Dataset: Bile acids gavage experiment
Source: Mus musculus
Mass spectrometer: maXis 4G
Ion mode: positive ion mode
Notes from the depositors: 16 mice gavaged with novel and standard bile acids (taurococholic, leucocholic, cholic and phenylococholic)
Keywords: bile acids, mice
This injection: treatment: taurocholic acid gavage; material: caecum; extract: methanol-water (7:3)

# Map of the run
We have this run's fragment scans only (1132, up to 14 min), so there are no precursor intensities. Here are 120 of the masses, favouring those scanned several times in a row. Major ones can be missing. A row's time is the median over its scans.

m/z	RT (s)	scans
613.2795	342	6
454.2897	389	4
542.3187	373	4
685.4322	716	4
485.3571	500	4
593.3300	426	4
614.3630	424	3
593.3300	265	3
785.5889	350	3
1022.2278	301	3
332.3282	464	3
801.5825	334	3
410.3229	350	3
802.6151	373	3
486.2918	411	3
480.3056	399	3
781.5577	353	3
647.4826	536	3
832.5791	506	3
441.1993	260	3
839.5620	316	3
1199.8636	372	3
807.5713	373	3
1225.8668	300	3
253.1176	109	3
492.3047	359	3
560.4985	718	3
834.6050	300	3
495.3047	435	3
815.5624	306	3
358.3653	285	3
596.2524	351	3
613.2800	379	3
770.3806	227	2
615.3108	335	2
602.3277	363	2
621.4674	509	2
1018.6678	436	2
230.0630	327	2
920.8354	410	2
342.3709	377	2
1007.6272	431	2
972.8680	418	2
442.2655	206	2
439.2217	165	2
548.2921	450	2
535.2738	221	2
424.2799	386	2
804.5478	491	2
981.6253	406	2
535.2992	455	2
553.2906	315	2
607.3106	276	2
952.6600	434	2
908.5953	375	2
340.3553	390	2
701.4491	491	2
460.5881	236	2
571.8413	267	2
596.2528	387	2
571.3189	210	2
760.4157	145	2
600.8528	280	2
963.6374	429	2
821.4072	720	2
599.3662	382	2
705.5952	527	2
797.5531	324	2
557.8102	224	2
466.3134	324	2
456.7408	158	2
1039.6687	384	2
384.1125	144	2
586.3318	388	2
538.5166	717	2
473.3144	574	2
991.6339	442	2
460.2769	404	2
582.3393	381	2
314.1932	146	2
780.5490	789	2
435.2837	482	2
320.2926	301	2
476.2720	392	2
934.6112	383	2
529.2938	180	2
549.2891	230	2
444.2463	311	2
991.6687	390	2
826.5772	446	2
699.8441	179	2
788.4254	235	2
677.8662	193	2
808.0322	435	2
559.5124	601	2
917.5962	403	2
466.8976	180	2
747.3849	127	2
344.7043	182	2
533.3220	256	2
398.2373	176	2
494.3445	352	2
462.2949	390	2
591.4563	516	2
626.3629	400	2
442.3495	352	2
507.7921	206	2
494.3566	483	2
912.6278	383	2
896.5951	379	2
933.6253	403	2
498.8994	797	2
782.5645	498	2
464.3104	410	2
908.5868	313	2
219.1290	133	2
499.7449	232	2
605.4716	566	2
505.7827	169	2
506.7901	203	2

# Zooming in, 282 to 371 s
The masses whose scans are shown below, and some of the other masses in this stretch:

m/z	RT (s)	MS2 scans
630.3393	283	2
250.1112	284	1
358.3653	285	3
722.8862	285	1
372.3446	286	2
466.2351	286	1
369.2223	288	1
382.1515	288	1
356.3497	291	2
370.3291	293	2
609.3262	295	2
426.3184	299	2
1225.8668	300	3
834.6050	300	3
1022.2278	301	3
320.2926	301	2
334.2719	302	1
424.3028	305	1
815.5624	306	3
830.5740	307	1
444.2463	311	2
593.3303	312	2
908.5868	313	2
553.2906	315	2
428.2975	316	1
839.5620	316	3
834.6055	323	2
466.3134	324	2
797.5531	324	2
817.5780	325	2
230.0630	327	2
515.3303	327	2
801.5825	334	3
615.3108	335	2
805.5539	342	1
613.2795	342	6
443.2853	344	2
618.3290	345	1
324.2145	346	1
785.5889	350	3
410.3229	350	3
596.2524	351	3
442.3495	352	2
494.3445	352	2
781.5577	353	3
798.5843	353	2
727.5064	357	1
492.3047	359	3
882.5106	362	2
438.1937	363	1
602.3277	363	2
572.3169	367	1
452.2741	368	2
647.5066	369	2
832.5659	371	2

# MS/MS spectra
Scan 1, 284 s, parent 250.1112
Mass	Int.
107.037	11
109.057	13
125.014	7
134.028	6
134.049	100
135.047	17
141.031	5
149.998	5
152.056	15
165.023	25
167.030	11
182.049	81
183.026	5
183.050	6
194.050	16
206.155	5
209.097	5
Mass differences fit C4H8 to 194.050, C5H8 to 182.049. No confident formula. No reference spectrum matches.

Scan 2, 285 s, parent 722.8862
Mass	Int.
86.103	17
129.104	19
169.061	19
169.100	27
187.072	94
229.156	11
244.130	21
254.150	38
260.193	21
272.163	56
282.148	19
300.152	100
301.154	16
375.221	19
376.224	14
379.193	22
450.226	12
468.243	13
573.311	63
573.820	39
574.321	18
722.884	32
By mass alone: 169.061 C7H9N2O3+. No confident formula. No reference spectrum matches.

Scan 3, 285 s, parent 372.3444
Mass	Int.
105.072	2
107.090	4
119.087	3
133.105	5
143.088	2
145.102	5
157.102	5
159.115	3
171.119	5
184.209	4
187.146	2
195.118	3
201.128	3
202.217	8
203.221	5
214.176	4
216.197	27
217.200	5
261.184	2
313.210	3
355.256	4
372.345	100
By mass alone: 157.102 C12H13+, 145.102 C11H13+. Ranked ion formulas (unconfirmed): C22H46NO3+ 0.37. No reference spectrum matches.

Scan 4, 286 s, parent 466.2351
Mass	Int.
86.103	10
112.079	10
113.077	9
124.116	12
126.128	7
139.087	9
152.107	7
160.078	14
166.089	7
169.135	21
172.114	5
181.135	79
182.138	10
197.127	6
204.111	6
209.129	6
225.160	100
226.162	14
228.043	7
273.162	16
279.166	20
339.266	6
C23H36N3O5S+; most likely C23H35N3O5S as [M+H]+. No structure assigned.
Peak formulas, by exact mass:
- 279.166: C16H25NOS+•
- 273.162: C13H25N2O2S+
- 225.160: C12H21N2O2+
- 209.129: C11H17N2O2+
- 181.135: C10H17N2O+
- 166.089: C6H16NO2S+
- 160.078: C7H14NOS+
- 152.107: C9H14NO+
- 139.087: C7H11N2O+
- 126.128: C8H16N+

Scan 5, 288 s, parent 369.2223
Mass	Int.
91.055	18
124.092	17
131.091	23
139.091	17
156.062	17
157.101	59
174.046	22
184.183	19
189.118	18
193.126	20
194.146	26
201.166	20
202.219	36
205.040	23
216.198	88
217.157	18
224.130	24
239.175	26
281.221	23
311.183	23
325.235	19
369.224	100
Mass differences fit CO2 to 325.235. By mass alone: 157.101 C12H13+. No confident formula. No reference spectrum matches.

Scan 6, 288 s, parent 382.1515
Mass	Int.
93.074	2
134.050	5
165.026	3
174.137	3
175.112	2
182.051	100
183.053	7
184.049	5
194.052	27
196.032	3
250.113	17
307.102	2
Likely CSc1nc(NCC=C(C)C)c2ncn(C3OC(CO)C(O)C3O)c2n1 (C16H23N5O4S, [M+H]+). Likely class: Purine nucleosides.
Chance of each structure for C16H23N5O4S [M+H]+:
- 0.75 CSc1nc(NCC=C(C)C)c2ncn(C3OC(CO)C(O)C3O)c2n1
- 0.25 none of these
Peak formulas, by exact mass:
- 250.113: C11H16N5S+ (*n1cnc2c(NCC=C(C)C)nc(SC)nc21)
- 194.052: C9H10N2OS+•
- 182.051: C8H10N2OS+•

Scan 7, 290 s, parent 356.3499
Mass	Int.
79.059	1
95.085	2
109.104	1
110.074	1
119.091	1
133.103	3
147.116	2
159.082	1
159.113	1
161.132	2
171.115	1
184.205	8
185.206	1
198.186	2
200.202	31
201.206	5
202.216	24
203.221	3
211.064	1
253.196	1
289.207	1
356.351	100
Best ion formula, uncertain: C22H46NO2+. A better scan would help confirm this.
Peak formulas, by exact mass:
- 356.351: C22H46NO2+ precursor
- 202.216: C12H28NO+
- 200.202: C12H26NO+
- 198.186: C12H24NO+
- 184.205: C12H26N+
- 147.116: C11H15+
- 95.085: C7H11+

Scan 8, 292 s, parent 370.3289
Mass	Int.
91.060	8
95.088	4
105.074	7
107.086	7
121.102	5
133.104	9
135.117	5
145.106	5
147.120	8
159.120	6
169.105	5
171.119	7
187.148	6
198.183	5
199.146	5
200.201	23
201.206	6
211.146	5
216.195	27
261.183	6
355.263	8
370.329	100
By mass alone: 135.117 C10H15+, 121.102 C9H13+, 107.086 C8H11+. No confident formula. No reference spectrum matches.

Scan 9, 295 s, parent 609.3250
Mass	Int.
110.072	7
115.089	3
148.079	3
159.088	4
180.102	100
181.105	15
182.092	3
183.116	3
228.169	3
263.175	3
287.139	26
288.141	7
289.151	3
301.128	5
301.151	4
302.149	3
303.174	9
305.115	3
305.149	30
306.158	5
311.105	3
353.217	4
Best ion formula, uncertain: C33H45N4O7+. Likely class: Tetrapyrroles and derivatives.
Chance of each structure for C33H44N4O7 [M+H]+:
- 0.13 CCC1=C(C)C(Cc2[nH]c(Cc3[nH]c(CC4NC(=O)C(C)=C4CCO)c(C)c3CCC(=O)O)c(CCC(=O)O)c2C)NC1=O
- 0.87 none of these
Peak formulas, by exact mass:
- 305.149: C16H21N2O4+
- 303.174: C22H23O+
- 301.128: C14H21O7+
- 287.139: C16H19N2O3+
- 180.102: C10H14NO2+

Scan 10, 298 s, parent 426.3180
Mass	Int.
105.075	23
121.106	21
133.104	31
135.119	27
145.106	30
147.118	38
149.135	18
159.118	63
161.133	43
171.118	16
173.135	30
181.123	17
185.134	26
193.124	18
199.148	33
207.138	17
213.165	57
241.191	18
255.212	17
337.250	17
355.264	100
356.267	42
Ion formula C24H44NO5+; adduct and structure open. A better scan would help confirm this. Much of the strong signal is not assigned to this ion.

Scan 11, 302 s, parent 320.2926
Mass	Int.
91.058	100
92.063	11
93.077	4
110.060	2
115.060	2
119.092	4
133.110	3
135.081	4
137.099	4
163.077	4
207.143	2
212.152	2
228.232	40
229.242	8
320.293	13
Ion formula C21H38NO+; adduct and structure open. A better scan would help confirm this. Much of the strong signal is not assigned to this ion.

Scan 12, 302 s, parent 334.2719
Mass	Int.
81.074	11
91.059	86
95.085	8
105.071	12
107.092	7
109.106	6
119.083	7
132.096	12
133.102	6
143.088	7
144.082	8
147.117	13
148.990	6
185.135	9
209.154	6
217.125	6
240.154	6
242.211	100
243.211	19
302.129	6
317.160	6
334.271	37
Best ion formula, uncertain: C21H36NO2+. A better scan would help confirm this.

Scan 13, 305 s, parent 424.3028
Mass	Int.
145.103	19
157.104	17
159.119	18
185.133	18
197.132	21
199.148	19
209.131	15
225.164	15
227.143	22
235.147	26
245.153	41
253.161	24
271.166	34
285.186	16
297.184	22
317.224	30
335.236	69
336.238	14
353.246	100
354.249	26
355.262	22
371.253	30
Tentatively 7-Ketodeoxycholic acid, CC(CCC(=O)O)C1CCC2C3C(=O)CC4CC(O)CCC4(C)C3CC(O)C12C (C24H38O5, [M+NH4]+).

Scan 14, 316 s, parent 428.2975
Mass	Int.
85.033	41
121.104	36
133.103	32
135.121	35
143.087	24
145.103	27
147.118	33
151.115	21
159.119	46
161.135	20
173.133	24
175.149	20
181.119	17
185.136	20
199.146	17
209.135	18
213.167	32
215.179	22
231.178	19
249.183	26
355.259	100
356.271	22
Best ion formula, uncertain: C23H42NO6+. This spectrum alone may not be enough to confirm it. Much of the strong signal is not assigned to this ion.

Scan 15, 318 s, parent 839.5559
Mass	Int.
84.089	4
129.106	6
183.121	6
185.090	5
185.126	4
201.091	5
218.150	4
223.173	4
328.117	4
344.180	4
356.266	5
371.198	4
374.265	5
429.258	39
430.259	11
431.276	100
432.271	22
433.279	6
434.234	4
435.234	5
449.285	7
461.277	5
Ion formula C48H80NaO10+; adduct and structure open. A better scan would help confirm this.
Peak formulas, by exact mass:
- 461.277: C23H41O9+
- 449.285: C33H37O+
- 201.091: C13H13O2+

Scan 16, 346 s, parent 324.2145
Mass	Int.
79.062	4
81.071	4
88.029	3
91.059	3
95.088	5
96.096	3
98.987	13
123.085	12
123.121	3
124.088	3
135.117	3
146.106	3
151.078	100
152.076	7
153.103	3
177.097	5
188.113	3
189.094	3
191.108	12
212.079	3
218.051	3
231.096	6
Best ion formula, uncertain: C18H30NO4+. Much of the strong signal is not assigned to this ion.

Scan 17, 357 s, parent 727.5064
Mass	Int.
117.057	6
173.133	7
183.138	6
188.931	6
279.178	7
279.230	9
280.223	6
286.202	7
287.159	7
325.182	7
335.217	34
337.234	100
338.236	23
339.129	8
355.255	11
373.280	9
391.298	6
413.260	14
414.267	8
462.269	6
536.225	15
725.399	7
By mass alone: 173.133 C13H17+. No confident formula. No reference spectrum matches.

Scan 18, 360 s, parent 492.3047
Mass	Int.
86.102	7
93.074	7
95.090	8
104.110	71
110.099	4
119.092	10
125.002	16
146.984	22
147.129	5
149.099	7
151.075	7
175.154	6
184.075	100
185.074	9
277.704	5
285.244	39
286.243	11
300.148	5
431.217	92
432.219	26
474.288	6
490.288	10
Ion formula C24H47NO7P+; adduct and structure open. A better scan would help confirm this. Much of the strong signal is not assigned to this ion.

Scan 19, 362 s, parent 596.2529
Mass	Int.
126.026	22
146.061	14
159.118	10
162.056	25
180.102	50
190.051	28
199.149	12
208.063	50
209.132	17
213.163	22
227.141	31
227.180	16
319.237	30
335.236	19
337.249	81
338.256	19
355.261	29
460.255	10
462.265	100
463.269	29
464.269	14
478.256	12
Tentatively 3-Sulfocholyltaurine, CC(CCC(=O)NCCS(=O)(=O)O)C1CCC2C3C(O)CC4CC(OS(=O)(=O)O)CCC4(C)C3CC(O)C12C or a related isomer (C26H45NO10S2, [M+H]+). Likely class: Steroids and steroid derivatives.
Chance of each structure for C26H45NO10S2 [M+H]+:
- 0.40 3-Sulfocholyltaurine, CC(CCC(=O)NCCS(=O)(=O)O)C1CCC2C3C(O)CC4CC(OS(=O)(=O)O)CCC4(C)C3CC(O)C12C
- 0.13 CC(CCC(=O)NCCS(=O)(=O)O)C1CCC2C3C(OS(=O)(=O)O)CC4CC(O)CCC4(C)C3CC(O)C12C
- 0.06 CC(CCC(=O)NCCS(=O)(=O)O)C1CCC2C3C(OS(=O)(=O)O)C(O)C4CC(O)CCC4(C)C3CCC12C
- 0.41 none of these
Peak formulas, by exact mass:
- 478.256: C26H38O8+•
- 338.256: C16H36NO6+
- 335.236: C24H31O+
- 227.180: C17H23+
- 213.163: C16H21+
- 209.132: C16H17+
- 208.063: C7H14NO4S+
- 199.149: C15H19+
- 190.051: C10H8NO3+
- 180.102: C10H14NO2+
- 162.056: C9H8NO2+
- 159.118: C12H15+
- 146.061: C9H8NO+

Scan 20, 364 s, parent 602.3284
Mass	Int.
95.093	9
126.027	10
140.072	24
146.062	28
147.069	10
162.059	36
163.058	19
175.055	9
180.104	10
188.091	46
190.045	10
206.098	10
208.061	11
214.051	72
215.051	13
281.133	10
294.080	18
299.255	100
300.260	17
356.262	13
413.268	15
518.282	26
No confident formula. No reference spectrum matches.

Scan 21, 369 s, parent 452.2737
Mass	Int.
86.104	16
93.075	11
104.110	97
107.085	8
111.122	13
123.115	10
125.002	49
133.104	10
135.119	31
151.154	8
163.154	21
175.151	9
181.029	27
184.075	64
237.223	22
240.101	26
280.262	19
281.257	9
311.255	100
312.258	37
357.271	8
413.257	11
Ion formula C21H43NO7P+; adduct and structure open.

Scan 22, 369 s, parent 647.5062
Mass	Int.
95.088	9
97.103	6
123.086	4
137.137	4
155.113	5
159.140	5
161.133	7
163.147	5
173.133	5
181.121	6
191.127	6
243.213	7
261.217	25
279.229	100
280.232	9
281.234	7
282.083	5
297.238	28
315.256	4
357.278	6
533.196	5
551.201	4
Best ion formula, uncertain: C36H71O9+. A better scan would help confirm this.

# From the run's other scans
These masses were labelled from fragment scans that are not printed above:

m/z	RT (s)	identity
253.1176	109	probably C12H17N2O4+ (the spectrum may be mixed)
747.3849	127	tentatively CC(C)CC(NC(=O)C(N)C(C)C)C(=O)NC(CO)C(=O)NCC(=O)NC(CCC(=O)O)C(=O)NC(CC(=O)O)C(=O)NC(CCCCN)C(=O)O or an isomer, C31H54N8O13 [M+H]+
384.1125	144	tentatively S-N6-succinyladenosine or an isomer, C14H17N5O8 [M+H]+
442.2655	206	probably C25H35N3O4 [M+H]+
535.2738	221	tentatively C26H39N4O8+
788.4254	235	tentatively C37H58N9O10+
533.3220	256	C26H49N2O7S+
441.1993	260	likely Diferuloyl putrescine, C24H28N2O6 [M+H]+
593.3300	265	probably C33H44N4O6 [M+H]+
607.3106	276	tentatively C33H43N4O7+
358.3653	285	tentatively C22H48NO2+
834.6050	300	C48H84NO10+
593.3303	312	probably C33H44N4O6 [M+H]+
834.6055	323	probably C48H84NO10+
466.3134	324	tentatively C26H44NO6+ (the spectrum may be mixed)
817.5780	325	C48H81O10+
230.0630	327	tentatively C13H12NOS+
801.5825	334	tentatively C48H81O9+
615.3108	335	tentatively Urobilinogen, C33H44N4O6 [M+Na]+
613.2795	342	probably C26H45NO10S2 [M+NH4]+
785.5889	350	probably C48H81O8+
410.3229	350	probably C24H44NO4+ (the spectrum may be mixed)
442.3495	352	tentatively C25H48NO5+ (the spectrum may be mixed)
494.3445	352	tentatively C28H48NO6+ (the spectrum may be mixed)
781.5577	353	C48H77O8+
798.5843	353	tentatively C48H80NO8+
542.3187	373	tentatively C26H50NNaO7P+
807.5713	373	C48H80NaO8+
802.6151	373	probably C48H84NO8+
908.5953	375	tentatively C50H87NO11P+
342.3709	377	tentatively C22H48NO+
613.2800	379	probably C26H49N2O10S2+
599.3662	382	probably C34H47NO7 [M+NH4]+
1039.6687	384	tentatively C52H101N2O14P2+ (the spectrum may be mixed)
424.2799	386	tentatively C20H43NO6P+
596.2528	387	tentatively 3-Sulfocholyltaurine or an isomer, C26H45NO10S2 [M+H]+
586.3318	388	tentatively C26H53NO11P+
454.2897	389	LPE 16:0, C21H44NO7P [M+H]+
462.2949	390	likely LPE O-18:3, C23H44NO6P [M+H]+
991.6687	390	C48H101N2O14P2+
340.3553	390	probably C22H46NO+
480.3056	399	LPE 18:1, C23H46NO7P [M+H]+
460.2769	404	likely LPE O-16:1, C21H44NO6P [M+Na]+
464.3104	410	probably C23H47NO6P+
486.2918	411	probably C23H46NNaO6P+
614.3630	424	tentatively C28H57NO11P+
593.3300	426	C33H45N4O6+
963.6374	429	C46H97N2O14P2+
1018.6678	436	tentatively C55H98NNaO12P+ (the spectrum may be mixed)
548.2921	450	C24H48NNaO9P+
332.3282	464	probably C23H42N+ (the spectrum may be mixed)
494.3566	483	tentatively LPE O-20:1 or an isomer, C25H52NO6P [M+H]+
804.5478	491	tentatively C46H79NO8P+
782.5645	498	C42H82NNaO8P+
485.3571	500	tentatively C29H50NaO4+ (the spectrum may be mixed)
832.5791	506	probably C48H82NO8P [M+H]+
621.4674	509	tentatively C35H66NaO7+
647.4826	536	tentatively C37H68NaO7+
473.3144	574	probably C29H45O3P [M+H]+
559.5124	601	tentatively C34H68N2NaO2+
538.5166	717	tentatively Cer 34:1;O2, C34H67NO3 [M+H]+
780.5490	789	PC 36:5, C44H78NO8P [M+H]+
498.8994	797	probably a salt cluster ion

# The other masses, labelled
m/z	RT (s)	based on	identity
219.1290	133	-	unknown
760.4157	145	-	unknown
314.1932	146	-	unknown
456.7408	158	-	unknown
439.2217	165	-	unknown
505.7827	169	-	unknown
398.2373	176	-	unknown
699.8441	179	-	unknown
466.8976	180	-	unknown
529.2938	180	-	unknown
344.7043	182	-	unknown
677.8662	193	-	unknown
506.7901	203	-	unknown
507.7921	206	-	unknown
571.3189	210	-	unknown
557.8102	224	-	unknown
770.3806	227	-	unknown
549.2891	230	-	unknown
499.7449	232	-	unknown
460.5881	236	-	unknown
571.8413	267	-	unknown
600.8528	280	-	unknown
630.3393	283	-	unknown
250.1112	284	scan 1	unknown
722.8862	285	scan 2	unknown
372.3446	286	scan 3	unknown
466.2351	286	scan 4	probably C23H35N3O5S [M+H]+
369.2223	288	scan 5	unknown
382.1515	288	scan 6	likely CSc1nc(NCC=C(C)C)c2ncn(C3OC(CO)C(O)C3O)c2n1, C16H23N5O4S [M+H]+
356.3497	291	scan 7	tentatively C22H46NO2+
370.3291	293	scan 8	unknown
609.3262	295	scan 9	tentatively C33H45N4O7+
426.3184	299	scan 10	probably C24H44NO5+ (the spectrum may be mixed)
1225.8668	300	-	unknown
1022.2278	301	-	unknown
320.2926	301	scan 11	probably C21H38NO+ (the spectrum may be mixed)
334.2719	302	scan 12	tentatively C21H36NO2+
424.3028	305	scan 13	tentatively 7-Ketodeoxycholic acid, C24H38O5 [M+NH4]+
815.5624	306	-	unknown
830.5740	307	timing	probably [2M+NH4]+ of the molecule that gives 424.3028 (tentatively 7-Ketodeoxycholic acid)
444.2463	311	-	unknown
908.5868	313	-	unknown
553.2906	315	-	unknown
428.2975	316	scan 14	tentatively C23H42NO6+ (the spectrum may be mixed)
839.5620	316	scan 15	probably C48H80NaO10+
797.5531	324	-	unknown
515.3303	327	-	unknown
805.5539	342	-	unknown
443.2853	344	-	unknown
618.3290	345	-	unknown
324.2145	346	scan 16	tentatively C18H30NO4+ (the spectrum may be mixed)
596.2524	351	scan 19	tentatively 3-Sulfocholyltaurine or an isomer, C26H45NO10S2 [M+H]+
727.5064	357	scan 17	unknown
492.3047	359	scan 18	probably C24H47NO7P+ (the spectrum may be mixed)
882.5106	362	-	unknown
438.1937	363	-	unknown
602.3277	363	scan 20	unknown
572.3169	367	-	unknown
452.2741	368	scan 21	probably C21H43NO7P+
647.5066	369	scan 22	tentatively C36H71O9+
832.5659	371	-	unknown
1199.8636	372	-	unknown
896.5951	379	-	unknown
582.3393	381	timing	probably [M+H]+ of the molecule that gives 599.3662 (C34H47NO7)
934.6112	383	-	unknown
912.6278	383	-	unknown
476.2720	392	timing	probably [M+Na]+ of the molecule that gives 454.2897 (LPE 16:0)
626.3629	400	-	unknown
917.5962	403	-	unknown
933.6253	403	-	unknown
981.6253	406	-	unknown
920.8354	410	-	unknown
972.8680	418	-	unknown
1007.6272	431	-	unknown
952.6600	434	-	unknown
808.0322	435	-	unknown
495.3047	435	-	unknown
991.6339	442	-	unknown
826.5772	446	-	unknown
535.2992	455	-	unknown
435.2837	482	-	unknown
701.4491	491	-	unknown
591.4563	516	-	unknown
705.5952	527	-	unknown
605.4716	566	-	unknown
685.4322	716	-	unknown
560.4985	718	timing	probably [M+Na]+ of the molecule that gives 538.5166 (tentatively Cer 34:1;O2)
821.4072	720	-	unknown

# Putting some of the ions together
- At 305 s, 2 masses probably come from one molecule, tentatively 7-Ketodeoxycholic acid (C24H38O5): 424.3028 [M+NH4]+ and 830.5740 [2M+NH4]+.
- At 382 s, 2 masses probably come from one molecule, C34H47NO7: 599.3662 [M+NH4]+ and 582.3393 [M+H]+.
- At 389 s, 2 masses probably come from one molecule, LPE 16:0 (C21H44NO7P): 454.2897 [M+H]+ and 476.2720 [M+Na]+.
- At 717 s, 2 masses probably come from one molecule, tentatively Cer 34:1;O2 (C34H67NO3): 538.5166 [M+H]+ and 560.4985 [M+Na]+.